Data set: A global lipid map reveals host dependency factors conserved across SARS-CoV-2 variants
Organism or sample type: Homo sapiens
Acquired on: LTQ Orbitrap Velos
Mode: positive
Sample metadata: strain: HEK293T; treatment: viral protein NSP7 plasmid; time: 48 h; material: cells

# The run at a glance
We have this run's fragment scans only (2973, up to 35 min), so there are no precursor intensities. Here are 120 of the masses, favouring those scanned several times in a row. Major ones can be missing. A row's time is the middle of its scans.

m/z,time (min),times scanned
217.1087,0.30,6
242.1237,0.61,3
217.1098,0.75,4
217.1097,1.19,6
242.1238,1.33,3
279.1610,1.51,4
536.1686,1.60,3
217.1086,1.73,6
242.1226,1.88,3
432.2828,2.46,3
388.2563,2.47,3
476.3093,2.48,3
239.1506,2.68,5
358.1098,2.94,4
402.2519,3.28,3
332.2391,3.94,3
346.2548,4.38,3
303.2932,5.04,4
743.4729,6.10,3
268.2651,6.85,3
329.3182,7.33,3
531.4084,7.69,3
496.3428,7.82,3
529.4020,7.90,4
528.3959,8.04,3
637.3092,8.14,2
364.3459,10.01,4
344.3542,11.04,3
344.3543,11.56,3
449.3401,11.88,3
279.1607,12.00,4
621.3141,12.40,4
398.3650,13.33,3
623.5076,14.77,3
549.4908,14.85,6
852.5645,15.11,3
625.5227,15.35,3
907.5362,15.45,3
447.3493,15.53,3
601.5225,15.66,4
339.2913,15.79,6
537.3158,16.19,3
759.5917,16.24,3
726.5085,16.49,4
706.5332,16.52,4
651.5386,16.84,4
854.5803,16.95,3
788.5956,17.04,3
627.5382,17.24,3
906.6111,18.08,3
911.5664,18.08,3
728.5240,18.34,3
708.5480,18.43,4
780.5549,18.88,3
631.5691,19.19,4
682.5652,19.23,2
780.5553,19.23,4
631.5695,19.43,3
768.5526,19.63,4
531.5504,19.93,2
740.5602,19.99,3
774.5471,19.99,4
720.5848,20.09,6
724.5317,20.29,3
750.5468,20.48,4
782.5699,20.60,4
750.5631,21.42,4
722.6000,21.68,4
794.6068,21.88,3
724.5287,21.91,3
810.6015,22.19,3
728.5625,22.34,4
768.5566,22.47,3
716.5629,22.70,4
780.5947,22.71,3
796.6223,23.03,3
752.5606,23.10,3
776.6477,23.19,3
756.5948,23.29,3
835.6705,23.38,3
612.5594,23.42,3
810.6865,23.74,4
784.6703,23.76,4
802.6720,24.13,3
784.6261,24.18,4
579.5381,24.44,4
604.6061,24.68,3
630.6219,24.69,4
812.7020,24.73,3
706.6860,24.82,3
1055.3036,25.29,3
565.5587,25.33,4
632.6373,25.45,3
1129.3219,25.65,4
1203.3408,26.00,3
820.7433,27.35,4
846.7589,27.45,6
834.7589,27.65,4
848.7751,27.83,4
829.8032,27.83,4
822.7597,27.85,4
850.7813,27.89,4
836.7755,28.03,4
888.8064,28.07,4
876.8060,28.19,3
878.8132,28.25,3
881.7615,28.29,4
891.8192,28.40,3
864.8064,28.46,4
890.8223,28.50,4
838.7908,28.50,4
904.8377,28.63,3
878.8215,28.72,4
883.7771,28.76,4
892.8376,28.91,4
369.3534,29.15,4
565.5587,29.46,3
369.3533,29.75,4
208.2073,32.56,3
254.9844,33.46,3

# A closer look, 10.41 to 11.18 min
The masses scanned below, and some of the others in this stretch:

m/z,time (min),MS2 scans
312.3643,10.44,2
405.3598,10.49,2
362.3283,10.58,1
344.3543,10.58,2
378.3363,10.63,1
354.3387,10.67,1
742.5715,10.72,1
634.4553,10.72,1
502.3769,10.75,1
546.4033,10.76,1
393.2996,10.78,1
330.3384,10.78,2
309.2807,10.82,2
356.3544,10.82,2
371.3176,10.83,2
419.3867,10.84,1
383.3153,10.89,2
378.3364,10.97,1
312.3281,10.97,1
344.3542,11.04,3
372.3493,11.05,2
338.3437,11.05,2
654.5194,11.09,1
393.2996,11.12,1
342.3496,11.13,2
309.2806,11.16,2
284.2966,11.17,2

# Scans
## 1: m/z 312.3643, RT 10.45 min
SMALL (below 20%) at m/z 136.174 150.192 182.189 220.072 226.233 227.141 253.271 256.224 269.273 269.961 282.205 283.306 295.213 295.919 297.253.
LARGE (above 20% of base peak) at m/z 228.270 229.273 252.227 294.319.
Tentative composition C21H46N+. Some main peaks are unassigned, so the spectrum may be mixed.

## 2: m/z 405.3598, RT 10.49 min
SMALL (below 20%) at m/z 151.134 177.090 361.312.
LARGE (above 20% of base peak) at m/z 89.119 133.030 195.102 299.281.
Ion formula C23H49O5+; adduct and structure open. A better scan would help confirm this.

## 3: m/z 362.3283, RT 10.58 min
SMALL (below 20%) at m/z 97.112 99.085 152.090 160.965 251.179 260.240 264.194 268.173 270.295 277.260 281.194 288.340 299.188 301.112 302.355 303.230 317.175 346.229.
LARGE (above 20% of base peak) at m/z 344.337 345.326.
Ion formula C20H44NO4+; adduct and structure open. Confidence 0.91.

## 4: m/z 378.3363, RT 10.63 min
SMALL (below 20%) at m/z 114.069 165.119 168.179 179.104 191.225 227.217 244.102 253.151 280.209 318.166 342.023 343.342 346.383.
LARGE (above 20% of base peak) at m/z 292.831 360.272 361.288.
Tentative composition C22H45NNaO2+. Another ion of the same compound would help confirm this. Some main peaks are unassigned, so the spectrum may be mixed.

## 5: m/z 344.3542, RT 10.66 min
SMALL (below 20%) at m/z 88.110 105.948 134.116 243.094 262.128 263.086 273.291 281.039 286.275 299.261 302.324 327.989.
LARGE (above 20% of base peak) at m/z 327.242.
Tentative composition C21H46NO2+. Some main peaks are unassigned, so the spectrum may be mixed.

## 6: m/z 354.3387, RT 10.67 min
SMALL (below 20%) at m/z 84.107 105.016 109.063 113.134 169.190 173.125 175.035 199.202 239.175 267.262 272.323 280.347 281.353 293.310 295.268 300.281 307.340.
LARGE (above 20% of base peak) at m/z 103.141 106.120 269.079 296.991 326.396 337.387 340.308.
Ion formula C22H44NO2+; adduct and structure open. A better scan would help confirm this. Some main peaks are unassigned, so the spectrum may be mixed.

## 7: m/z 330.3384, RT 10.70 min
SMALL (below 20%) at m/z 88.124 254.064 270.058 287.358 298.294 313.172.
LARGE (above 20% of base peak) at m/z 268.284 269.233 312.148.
Tentative composition C20H44NO2+. Some main peaks are unassigned, so the spectrum may be mixed.

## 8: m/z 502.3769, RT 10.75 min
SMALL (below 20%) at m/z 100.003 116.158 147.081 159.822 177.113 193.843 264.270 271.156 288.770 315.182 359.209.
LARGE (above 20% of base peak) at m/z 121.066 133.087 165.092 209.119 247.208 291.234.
[M+NH4]+ of C27H48O7; a weak lead is CCCCCCCCCc1ccc(OCCOCCOCCOCCOCCOCCO)cc1 or something close to it. Confidence 0.51. Likely class: Benzene and substituted derivatives.
Possible structures for C27H48O7 [M+NH4]+ (probability):
  CCCCCCCCCc1ccc(OCCOCCOCCOCCOCCOCCO)cc1, p=0.37
  CCCCCCC(C)(C)c1ccc(OCCOCCOCCOCCOCCOCCO)cc1, p=0.29
  CCC(C)CCC(CC)c1ccc(OCCOCCOCCOCCOCCOCCO)cc1, p=0.04
  something else, p=0.30

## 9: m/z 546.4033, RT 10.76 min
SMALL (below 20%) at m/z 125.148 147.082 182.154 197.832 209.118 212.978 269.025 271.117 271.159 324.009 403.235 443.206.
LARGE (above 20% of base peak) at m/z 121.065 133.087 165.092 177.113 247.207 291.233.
[M+NH4]+ of C29H52O8; a weak lead is CCCCCCCCCc1ccc(OCCOCCOCCOCCOCCOCCOCCO)cc1 or something close to it. Confidence 0.51.
Possible structures for C29H52O8 [M+NH4]+ (probability):
  CCCCCCCCCc1ccc(OCCOCCOCCOCCOCCOCCOCCO)cc1, p=0.21
  CCCCCCC(C)(C)c1ccc(OCCOCCOCCOCCOCCOCCOCCO)cc1, p=0.17
  something else, p=0.62

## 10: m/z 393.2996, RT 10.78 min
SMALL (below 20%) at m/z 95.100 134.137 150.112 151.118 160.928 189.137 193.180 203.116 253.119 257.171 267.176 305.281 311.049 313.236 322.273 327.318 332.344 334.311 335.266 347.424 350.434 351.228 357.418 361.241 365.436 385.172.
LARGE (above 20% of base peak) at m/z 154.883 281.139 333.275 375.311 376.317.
Tentative composition C22H42NaO4+. Another ion of the same compound would help confirm this. Some main peaks are unassigned, so the spectrum may be mixed.

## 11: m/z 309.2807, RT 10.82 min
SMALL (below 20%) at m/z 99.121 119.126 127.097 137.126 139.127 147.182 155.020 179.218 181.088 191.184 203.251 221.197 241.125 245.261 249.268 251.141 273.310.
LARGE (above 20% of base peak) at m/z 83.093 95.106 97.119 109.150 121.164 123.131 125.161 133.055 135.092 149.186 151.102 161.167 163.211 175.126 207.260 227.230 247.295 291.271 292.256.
Mass differences fit H2O to 291.271. Tentative composition C20H37O2+. Some main peaks are unassigned, so the spectrum may be mixed.

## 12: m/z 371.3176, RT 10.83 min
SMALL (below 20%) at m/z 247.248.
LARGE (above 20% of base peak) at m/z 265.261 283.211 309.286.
Tentative composition C22H43O4+. Some main peaks are unassigned, so the spectrum may be mixed.

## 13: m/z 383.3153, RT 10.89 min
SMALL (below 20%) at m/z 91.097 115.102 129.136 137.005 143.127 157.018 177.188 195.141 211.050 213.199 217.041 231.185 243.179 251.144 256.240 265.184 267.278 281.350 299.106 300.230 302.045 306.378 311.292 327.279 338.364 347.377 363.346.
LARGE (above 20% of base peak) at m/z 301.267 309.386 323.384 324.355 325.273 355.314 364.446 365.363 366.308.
Ion formula C21H44NaO4+; adduct and structure open. Another ion of the same compound would help confirm this. Some main peaks are unassigned, so the spectrum may be mixed.

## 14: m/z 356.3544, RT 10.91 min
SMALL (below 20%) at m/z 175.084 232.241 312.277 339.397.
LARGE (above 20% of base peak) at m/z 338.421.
Ion formula C22H46NO2+; adduct and structure open. A better scan would help confirm this. Some main peaks are unassigned, so the spectrum may be mixed.

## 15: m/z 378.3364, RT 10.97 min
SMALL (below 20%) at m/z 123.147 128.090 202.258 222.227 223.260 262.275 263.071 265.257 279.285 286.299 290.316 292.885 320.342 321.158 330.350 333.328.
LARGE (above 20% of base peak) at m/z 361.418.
Ion formula C22H45NNaO2+; adduct and structure open. Another ion of the same compound would help confirm this. Some main peaks are unassigned, so the spectrum may be mixed.

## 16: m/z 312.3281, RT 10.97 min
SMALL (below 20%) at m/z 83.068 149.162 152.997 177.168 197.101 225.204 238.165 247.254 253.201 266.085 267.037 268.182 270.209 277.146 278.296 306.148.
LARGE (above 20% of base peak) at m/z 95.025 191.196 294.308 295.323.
Ion formula C20H42NO+; adduct and structure open. A better scan would help confirm this. Some main peaks are unassigned, so the spectrum may be mixed.

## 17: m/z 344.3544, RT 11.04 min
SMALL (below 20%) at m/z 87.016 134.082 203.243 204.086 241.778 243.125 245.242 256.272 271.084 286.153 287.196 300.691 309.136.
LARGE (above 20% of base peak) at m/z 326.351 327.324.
Tentative composition C21H46NO2+. Some main peaks are unassigned, so the spectrum may be mixed.

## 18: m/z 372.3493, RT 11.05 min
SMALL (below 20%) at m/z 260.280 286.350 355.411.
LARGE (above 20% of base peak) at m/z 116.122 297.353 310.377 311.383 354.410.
Tentative composition C22H46NO3+. Some main peaks are unassigned, so the spectrum may be mixed.

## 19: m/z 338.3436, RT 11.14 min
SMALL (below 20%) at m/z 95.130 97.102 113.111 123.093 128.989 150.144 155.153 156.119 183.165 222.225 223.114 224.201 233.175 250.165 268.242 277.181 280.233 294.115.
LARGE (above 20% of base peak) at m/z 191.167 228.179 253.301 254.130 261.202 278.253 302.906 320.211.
Tentative composition C22H44NO+. A better scan would help confirm this. Some main peaks are unassigned, so the spectrum may be mixed.

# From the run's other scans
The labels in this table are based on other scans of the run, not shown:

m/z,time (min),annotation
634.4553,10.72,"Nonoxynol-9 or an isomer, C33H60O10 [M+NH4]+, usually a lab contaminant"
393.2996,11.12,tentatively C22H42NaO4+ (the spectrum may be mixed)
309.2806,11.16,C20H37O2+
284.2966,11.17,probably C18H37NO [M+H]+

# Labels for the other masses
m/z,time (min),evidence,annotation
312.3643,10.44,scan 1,tentatively C21H46N+ (the spectrum may be mixed)
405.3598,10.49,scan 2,probably C23H49O5+
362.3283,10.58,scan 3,C20H44NO4+
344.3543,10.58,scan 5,tentatively C21H46NO2+ (the spectrum may be mixed)
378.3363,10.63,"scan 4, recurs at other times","tentatively C22H45NNaO2+ (the spectrum may be mixed) (perhaps background, or a peak's tail)"
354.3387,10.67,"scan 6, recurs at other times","probably C22H44NO2+ (the spectrum may be mixed) (perhaps background, or a peak's tail)"
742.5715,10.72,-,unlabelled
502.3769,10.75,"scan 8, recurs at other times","tentatively CCCCCCCCCc1ccc(OCCOCCOCCOCCOCCOCCO)cc1 or an isomer, C27H48O7 [M+NH4]+, usually a lab contaminant (perhaps background, or a peak's tail)"
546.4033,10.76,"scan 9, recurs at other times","tentatively CCCCCCCCCc1ccc(OCCOCCOCCOCCOCCOCCOCCO)cc1 or an isomer, C29H52O8 [M+NH4]+, usually a lab contaminant (perhaps background, or a peak's tail)"
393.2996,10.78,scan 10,tentatively C22H42NaO4+ (the spectrum may be mixed)
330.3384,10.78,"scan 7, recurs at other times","tentatively C20H44NO2+ (the spectrum may be mixed) (perhaps background, or a peak's tail)"
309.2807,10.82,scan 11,tentatively C20H37O2+ (the spectrum may be mixed)
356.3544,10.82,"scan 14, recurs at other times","probably C22H46NO2+ (the spectrum may be mixed) (perhaps background, or a peak's tail)"
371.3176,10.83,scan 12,tentatively C22H43O4+ (the spectrum may be mixed)
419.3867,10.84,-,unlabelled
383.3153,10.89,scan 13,probably C21H44NaO4+ (the spectrum may be mixed)
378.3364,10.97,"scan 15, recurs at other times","probably C22H45NNaO2+ (the spectrum may be mixed) (perhaps background, or a peak's tail)"
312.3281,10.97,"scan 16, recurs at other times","probably C20H42NO+ (the spectrum may be mixed) (perhaps background, or a peak's tail)"
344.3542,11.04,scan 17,tentatively C21H46NO2+ (the spectrum may be mixed)
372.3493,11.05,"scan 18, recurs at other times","tentatively C22H46NO3+ (the spectrum may be mixed) (perhaps background, or a peak's tail)"
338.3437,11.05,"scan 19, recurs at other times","tentatively C22H44NO+ (the spectrum may be mixed) (perhaps background, or a peak's tail)"
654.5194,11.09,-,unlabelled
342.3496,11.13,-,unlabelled